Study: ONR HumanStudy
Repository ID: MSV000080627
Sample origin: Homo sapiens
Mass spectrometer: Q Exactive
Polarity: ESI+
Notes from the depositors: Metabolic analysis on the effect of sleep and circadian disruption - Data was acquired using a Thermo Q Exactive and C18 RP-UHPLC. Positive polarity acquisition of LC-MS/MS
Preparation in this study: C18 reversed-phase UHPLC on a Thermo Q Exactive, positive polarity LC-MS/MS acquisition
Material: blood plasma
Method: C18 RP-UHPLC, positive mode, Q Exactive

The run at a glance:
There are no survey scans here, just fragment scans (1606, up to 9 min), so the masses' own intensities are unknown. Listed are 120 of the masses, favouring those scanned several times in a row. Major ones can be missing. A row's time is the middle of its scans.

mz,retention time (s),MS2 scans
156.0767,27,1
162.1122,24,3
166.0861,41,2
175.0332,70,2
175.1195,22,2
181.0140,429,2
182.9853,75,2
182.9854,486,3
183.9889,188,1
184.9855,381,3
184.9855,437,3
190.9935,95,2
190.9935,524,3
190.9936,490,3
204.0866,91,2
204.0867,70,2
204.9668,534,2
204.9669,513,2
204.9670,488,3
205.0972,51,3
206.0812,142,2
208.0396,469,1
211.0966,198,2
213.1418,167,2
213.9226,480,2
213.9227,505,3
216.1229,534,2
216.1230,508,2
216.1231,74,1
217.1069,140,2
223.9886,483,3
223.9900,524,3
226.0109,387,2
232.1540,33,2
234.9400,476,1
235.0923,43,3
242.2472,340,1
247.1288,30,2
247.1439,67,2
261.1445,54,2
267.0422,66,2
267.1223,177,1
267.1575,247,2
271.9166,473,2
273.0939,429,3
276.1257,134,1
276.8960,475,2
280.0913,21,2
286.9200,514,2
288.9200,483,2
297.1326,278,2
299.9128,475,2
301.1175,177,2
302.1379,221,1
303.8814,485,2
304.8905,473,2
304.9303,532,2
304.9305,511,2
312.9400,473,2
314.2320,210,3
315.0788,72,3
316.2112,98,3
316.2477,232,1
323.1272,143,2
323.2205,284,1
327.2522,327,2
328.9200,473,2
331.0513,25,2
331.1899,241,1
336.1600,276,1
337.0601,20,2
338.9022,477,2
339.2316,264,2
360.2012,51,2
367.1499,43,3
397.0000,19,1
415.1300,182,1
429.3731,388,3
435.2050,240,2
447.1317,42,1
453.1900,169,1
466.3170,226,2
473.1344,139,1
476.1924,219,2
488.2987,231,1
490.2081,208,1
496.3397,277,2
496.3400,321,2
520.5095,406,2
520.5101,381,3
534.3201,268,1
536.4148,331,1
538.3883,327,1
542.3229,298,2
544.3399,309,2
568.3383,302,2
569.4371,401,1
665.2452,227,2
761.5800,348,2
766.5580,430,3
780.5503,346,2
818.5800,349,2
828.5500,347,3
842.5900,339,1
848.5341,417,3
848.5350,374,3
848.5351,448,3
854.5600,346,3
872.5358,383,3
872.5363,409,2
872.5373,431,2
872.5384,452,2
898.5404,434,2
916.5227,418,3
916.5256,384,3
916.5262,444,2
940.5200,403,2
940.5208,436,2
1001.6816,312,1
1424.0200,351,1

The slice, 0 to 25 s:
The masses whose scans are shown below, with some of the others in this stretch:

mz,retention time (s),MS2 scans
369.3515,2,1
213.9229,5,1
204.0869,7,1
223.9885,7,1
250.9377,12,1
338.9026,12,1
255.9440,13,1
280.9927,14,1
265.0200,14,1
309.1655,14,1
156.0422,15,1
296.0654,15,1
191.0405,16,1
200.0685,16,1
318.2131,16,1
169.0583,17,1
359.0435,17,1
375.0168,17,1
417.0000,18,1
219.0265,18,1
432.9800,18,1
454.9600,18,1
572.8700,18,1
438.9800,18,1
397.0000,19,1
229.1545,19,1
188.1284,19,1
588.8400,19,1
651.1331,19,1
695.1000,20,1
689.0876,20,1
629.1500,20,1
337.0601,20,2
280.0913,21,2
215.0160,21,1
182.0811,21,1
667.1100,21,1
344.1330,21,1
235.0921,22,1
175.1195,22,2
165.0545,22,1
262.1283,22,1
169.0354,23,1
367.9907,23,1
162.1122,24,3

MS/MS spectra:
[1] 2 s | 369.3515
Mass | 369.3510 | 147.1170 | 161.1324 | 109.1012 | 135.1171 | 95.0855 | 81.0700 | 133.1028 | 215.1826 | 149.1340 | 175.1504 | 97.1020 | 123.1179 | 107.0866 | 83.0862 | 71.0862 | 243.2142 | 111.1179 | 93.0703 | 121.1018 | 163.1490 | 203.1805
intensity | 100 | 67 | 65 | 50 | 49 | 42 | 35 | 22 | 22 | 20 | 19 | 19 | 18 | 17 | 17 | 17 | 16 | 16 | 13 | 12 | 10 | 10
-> The ion is C27H45+.
Peak formulas, by exact mass: 71.0862 C5H11+; 81.0700 C6H9+; 83.0862 C6H11+; 93.0703 C7H9+; 95.0855 C7H11+; 97.1020 C7H13+; 107.0866 C8H11+; 109.1012 C8H13+; 111.1179 C8H15+; 121.1018 C9H13+; 123.1179 C9H15+; 135.1171 C10H15+; 147.1170 C11H15+; 161.1324 C12H17+; 163.1490 C12H19+; 203.1805 C15H23+; 369.3510 C27H45+ (precursor)

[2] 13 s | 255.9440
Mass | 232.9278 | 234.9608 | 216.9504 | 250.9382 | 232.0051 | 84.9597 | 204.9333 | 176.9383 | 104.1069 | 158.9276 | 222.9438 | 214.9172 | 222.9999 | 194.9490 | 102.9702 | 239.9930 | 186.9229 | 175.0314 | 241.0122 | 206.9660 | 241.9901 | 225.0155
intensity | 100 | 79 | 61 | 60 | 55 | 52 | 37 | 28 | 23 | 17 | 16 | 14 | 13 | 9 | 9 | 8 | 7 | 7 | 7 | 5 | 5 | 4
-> Likely inorganic or metal-containing ion.

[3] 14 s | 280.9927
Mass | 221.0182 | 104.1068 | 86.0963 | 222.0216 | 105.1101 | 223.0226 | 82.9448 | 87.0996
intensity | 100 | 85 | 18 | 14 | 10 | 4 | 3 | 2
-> Likely inorganic or metal-containing ion. A better scan would help confirm this.

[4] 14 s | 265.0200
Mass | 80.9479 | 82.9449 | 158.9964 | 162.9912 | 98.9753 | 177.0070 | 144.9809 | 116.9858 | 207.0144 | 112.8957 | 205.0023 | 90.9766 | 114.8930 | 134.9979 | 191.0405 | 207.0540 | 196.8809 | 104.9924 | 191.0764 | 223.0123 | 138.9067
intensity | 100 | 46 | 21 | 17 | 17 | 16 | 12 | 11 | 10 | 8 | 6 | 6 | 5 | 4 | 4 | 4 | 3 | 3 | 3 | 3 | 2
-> Likely iron adduct ion: FeC3H14N4O5Na+.

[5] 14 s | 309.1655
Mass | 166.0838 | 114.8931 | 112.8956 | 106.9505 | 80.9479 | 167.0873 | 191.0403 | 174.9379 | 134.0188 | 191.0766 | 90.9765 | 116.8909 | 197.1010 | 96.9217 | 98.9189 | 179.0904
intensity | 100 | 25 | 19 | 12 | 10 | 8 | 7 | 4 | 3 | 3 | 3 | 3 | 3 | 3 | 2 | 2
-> Likely fructosyl-lysine, NC(CCCCNCC(=O)C(O)C(O)C(O)CO)C(=O)O or a close isomer (C12H24N2O7, [M+H]+). A better scan would help confirm this.
Possible structures for C12H24N2O7 [M+H]+ (probability): fructosyl-lysine, NC(CCCCNCC(=O)C(O)C(O)C(O)CO)C(=O)O: 0.43; NC(CCCCNC1(CO)OC(CO)C(O)C1O)C(=O)O: 0.05; NC(CCCCNCC1(O)OCC(O)C(O)C1O)C(=O)O: 0.04; NCCCCC(NCC1(O)OC(CO)C(O)C1O)C(=O)O: 0.03; NCCCCC(NCC(=O)C(O)C(O)C(O)CO)C(=O)O: 0.03; not listed: 0.42

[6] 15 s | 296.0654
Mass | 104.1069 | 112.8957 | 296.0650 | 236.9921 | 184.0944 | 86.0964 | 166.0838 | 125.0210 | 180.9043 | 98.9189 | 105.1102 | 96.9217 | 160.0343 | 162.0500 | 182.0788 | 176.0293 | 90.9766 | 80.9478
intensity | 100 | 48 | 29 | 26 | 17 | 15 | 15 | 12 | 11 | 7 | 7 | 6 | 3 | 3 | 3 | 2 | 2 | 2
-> Tentative composition C8H20KNO6P+. Another ion of the same compound would help confirm this.
Peak formulas, by exact mass: 86.0964 C5H12N+; 104.1069 C5H14NO+; 236.9921 C5H11KO6P+; 296.0650 C8H20KNO6P+ (precursor)

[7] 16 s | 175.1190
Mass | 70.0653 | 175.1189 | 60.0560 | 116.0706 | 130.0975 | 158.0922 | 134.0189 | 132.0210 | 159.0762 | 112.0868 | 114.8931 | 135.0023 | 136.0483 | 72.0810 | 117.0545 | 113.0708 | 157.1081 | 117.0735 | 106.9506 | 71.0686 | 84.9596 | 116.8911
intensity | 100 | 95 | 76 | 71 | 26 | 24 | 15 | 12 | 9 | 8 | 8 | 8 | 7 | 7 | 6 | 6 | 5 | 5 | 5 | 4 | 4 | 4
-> Level 3: C6H14N4O2 | [M+H]+ | Arginine or isomer | N=C(N)NCCCC(N)C(=O)O.
Peak formulas, by exact mass: 70.0653 C4H8N+; 72.0810 C4H10N+; 112.0868 C5H10N3+; 113.0708 C5H9N2O+; 116.0706 C5H10NO2+; 130.0975 C5H12N3O+; 157.1081 C6H13N4O+; 158.0922 C6H12N3O2+; 175.1189 C6H15N4O2+ (precursor)

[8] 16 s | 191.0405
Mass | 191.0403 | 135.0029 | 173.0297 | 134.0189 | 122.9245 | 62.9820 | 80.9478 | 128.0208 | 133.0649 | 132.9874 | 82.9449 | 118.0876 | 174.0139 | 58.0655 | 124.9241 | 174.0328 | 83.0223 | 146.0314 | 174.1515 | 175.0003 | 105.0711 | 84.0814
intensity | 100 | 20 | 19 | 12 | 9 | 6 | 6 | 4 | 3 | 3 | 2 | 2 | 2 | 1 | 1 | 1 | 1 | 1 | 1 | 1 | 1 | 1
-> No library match. No formula scored well. Losses from the precursor: H2O to 173.0297.

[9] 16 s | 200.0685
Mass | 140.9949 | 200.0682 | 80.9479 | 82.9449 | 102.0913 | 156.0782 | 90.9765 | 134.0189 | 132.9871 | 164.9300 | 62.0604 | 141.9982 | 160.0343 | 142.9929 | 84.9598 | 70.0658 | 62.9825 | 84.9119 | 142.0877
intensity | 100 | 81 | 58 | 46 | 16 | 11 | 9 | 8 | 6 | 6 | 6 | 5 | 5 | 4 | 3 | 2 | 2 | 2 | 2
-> Likely formula C7H15NO3 ([M+K]+, ion C7H15KNO3+). Another ion of the same compound would help confirm this.
Peak formulas, by exact mass: 62.0604 C2H8NO+; 102.0913 C5H12NO+; 140.9949 C4H6KO3+; 156.0782 C6H15KNO+; 200.0682 C7H15KNO3+ (precursor)

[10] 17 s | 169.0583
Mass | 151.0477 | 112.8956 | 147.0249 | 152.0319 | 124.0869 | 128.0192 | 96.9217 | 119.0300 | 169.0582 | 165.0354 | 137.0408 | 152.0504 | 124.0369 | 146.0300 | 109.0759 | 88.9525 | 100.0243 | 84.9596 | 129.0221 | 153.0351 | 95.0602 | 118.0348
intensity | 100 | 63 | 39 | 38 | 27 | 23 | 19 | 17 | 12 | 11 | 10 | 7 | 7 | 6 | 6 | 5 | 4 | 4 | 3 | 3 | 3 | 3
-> Tentatively Glutamine, NC(=O)CCC(N)C(=O)O (C5H10N2O3, [M+Na]+).

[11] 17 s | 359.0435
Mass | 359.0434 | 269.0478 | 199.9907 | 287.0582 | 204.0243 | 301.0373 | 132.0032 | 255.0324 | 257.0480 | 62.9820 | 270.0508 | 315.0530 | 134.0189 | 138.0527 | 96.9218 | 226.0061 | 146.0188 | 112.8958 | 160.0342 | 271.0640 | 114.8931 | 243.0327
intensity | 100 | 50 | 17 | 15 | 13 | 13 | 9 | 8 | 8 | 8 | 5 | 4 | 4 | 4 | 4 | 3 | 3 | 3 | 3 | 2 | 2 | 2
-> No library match. Candidate ion formulas, none certain: C15H11N4O5S+, score 0.21.

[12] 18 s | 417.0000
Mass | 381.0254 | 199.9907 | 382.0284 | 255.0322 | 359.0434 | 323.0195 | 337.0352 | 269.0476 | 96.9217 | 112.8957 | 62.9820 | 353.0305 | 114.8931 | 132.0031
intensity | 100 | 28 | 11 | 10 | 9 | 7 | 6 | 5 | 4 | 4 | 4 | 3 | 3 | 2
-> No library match. Candidate ion formulas, none certain: C19H15BrClN2O2+, score 0.30. Losses from the precursor: HCl to 381.0254.

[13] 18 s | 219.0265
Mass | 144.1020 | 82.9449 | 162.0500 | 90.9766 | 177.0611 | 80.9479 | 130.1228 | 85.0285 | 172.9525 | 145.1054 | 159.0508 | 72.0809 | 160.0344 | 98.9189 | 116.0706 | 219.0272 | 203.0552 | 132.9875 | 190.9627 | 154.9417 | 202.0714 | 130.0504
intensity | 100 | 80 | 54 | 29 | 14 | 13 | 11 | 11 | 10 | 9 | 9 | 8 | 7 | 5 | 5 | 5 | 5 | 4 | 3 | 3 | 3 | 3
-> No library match. No formula scored well. By mass alone: 85.0285 C4H5O2+.

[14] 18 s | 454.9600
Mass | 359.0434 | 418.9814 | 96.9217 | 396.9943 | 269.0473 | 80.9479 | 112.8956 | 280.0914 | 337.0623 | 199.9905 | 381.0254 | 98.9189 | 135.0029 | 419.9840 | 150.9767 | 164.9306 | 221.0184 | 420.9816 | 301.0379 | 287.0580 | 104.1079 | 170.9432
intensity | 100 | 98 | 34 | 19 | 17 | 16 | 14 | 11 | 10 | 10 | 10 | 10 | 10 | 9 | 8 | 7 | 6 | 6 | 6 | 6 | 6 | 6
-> Likely inorganic or metal-containing ion. A better scan would help confirm this.

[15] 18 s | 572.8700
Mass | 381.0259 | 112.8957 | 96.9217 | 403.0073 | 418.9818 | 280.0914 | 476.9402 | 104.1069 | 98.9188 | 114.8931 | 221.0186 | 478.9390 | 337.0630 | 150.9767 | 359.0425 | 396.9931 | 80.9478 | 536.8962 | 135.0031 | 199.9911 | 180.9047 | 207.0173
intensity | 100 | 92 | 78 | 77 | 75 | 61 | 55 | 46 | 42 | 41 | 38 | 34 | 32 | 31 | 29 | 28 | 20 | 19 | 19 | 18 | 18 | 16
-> Likely inorganic or metal-containing ion.

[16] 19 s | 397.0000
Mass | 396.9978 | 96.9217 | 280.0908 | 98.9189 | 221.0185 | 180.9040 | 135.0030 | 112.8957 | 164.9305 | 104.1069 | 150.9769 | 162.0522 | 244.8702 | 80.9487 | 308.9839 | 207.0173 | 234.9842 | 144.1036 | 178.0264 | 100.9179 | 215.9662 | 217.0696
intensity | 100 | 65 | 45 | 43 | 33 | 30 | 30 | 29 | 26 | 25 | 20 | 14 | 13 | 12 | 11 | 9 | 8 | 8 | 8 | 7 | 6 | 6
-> Likely inorganic or metal-containing ion. A better scan would help confirm this.

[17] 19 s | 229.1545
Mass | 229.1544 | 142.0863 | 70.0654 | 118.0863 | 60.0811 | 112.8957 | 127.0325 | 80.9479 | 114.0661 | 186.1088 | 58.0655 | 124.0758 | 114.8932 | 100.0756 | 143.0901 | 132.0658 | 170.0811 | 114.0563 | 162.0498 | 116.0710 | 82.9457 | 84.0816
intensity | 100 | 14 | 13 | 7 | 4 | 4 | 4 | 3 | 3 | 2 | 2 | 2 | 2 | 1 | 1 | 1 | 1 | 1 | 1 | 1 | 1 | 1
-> The ion is C11H21N2O3+.
Peak formulas, by exact mass: 58.0655 C3H8N+; 60.0811 C3H10N+; 70.0654 C4H8N+; 84.0816 C5H10N+; 100.0756 C5H10NO+; 118.0863 C5H12NO2+; 124.0758 C7H10NO+; 132.0658 C5H10NO3+; 142.0863 C7H12NO2+; 170.0811 C8H12NO3+; 229.1544 C11H21N2O3+ (precursor)
Possible structures (probability): Tmap, CC(C(=O)N1CCCC1C(=O)[O-])[N+](C)(C)C as [M]+: 0.24; C[N+](C)(C)CC(=O)N1CCCCC1C(=O)O as [M]+ (in silico): 0.04; C[N+](C)(C)CCC(=O)N1CCCC1C(=O)O as [M]+ (in silico): 0.03; not listed: 0.69

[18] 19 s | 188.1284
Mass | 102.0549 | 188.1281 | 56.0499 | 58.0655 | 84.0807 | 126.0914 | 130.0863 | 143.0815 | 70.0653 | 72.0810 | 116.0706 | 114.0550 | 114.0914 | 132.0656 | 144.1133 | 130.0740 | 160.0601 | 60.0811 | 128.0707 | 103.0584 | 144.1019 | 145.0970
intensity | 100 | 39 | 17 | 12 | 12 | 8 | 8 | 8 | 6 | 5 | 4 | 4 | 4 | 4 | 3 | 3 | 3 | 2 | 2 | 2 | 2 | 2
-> Likely formula C9H17NO3 ([M+H]+, ion C9H18NO3+).
Peak formulas, by exact mass: 56.0499 C3H6N+; 58.0655 C3H8N+; 70.0653 C4H8N+; 72.0810 C4H10N+; 84.0807 C5H10N+; 102.0549 C4H8NO2+; 116.0706 C5H10NO2+; 126.0914 C7H12NO+; 130.0863 C6H12NO2+; 188.1281 C9H18NO3+ (precursor)

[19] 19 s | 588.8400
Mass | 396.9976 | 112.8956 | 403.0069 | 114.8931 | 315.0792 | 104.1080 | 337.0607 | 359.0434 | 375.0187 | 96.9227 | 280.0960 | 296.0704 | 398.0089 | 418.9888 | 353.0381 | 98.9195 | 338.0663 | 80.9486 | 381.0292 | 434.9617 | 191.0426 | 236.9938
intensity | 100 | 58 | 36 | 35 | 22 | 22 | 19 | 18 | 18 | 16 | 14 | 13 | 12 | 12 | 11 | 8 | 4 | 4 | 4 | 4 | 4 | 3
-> Likely inorganic or metal-containing ion. A better scan would help confirm this.

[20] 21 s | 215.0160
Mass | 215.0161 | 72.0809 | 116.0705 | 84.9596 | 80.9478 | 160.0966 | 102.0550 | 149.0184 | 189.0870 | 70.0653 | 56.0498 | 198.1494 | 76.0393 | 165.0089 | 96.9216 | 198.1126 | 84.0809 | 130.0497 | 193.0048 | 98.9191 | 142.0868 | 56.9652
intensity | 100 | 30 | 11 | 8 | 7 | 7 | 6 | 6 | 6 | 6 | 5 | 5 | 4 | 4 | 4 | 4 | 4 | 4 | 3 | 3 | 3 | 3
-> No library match. No formula scored well.

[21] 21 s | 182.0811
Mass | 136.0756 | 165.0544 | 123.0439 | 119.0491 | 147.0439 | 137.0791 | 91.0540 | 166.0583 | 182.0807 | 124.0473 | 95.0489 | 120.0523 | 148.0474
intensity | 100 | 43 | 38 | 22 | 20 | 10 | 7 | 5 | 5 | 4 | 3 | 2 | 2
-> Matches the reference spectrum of Tyrosine. Formula C9H11NO3, ion [M+H]+, structure NC(Cc1ccc(O)cc1)C(=O)O.
Peak formulas, by exact mass: 91.0540 C7H7+; 95.0489 C6H7O+; 119.0491 C8H7O+; 123.0439 C7H7O2+; 136.0756 C8H10NO+; 147.0439 C9H7O2+; 165.0544 C9H9O3+; 182.0807 C9H12NO3+ (precursor)

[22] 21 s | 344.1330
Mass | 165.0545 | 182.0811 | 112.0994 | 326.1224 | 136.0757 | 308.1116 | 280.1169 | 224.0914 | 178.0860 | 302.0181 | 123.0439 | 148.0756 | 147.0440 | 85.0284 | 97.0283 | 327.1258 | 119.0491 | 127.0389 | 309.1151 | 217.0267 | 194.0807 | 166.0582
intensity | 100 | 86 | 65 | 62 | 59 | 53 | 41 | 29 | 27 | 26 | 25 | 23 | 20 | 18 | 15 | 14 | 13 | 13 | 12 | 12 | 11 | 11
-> Likely N-Fructosyl tyrosine, O=C(O)C(Cc1ccc(O)cc1)NCC1(O)OC(CO)C(O)C1O or a close isomer (C15H21NO8, [M+H]+). Likely class: Carboxylic acids and derivatives. A better scan would help confirm this.
Peak formulas, by exact mass: 85.0284 C4H5O2+; 97.0283 C5H5O2+; 119.0491 C8H7O+; 123.0439 C7H7O2+; 127.0389 C6H7O3+; 136.0757 C8H10NO+; 147.0440 C9H7O2+; 148.0756 C9H10NO+; 165.0545 C9H9O3+; 178.0860 C10H12NO2+; 182.0811 C9H12NO3+; 194.0807 C10H12NO3+; 224.0914 C11H14NO4+; 280.1169 C14H18NO5+; 308.1116 C15H18NO6+; 326.1224 C15H20NO7+
Possible structures for C15H21NO8 [M+H]+ (probability): N-Fructosyl tyrosine, O=C(O)C(Cc1ccc(O)cc1)NCC1(O)OC(CO)C(O)C1O: 0.22; N-(1-deoxy-fructopyranos-1-yl)-tyrosine betaine, O=C(O)C(Cc1ccc(O)cc1)NCC1(O)OCC(O)C(O)C1O: 0.12; O=C(O)C(Cc1ccc(O)cc1)NCC(=O)C(O)C(O)C(O)CO: 0.03; not listed: 0.63

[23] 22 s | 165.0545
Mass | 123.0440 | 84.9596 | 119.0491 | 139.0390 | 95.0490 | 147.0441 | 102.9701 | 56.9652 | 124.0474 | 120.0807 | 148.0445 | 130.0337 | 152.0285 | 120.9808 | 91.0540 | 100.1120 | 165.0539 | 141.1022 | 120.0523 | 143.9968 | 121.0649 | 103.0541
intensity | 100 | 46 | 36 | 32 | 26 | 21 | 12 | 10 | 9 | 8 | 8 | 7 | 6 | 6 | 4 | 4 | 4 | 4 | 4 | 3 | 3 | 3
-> Elutes with scan 21, and together they fit one molecule, C9H11NO3, as [M+H]+ there and [M+H-NH3]+ here. So this ion is probably C9H9O3+.
Peak formulas, by exact mass: 91.0540 C7H7+; 95.0490 C6H7O+; 119.0491 C8H7O+; 123.0440 C7H7O2+; 139.0390 C7H7O3+; 147.0441 C9H7O2+; 165.0539 C9H9O3+ (precursor)

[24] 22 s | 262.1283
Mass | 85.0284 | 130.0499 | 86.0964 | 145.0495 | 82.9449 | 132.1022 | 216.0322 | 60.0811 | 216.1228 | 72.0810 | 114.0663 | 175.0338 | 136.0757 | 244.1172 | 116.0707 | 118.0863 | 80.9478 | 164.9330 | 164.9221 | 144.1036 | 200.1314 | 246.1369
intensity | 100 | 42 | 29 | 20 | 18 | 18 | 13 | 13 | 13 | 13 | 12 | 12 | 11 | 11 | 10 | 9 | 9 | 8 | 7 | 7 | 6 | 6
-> Lipid: CAR 4:1;O2 (C11H19NO6, [M+H]+).
Peak formulas, by exact mass: 60.0811 C3H10N+; 72.0810 C4H10N+; 85.0284 C4H5O2+; 86.0964 C5H12N+; 116.0707 C5H10NO2+; 118.0863 C5H12NO2+; 130.0499 C5H8NO3+; 132.1022 C6H14NO2+; 136.0757 C8H10NO+; 145.0495 C6H9O4+; 216.1228 C10H18NO4+; 244.1172 C11H18NO5+

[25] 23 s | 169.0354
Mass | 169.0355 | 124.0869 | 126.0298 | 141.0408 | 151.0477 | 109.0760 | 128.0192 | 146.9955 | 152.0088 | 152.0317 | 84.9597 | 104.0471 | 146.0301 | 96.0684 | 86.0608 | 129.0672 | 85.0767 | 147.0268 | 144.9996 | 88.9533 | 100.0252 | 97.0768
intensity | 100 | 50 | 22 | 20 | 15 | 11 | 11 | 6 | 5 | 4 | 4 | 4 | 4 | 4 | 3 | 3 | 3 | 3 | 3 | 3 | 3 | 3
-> The ion is C5H5N4O3+.

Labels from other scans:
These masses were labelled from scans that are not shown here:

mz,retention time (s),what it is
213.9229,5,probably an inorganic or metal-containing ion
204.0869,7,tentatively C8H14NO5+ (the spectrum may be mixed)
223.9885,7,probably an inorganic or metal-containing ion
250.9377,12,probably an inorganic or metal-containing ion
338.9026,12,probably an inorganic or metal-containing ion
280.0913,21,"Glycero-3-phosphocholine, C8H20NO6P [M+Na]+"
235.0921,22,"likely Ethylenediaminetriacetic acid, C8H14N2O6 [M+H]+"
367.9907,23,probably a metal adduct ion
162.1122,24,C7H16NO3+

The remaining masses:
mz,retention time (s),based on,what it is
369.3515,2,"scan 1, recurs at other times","C27H45+ (perhaps background, or a peak's tail)"
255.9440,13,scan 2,probably an inorganic or metal-containing ion
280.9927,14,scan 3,probably an inorganic or metal-containing ion
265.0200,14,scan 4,probably an iron adduct ion
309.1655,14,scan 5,"likely fructosyl-lysine or an isomer, C12H24N2O7 [M+H]+"
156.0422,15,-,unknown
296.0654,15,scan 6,tentatively C8H20KNO6P+
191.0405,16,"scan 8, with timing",probably [M+2Na-H]+ of the molecule that gives 169.0583 (tentatively Glutamine)
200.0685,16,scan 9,probably C7H15NO3 [M+K]+
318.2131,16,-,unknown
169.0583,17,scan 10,"tentatively Glutamine, C5H10N2O3 [M+Na]+"
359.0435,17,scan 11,unknown
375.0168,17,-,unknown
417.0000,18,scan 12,unknown
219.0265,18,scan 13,unknown
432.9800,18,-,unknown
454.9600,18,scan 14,probably an inorganic or metal-containing ion
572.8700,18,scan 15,probably an inorganic or metal-containing ion
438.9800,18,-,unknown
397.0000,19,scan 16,probably an inorganic or metal-containing ion
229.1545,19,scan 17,C11H21N2O3+
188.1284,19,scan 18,probably C9H17NO3 [M+H]+
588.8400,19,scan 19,probably an inorganic or metal-containing ion
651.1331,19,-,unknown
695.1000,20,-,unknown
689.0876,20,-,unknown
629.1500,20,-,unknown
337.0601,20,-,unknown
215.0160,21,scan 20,unknown
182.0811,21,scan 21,"putatively Tyrosine, C9H11NO3 [M+H]+"
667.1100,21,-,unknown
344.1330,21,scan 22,"likely N-Fructosyl tyrosine or an isomer, C15H21NO8 [M+H]+"
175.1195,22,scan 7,"tentatively Arginine or an isomer, C6H14N4O2 [M+H]+"
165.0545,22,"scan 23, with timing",probably [M+H-NH3]+ of the molecule that gives 182.0811 (putatively Tyrosine)
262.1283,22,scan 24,"CAR 4:1;O2, C11H19NO6 [M+H]+"
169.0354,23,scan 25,probably C5H5N4O3+

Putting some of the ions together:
- At 17 s, 2 masses probably come from one molecule, tentatively Glutamine (C5H10N2O3): 169.0583 [M+Na]+ and 191.0405 [M+2Na-H]+.
- At 21 s, 2 masses probably come from one molecule, putatively Tyrosine (C9H11NO3): 182.0811 [M+H]+ and 165.0545 [M+H-NH3]+.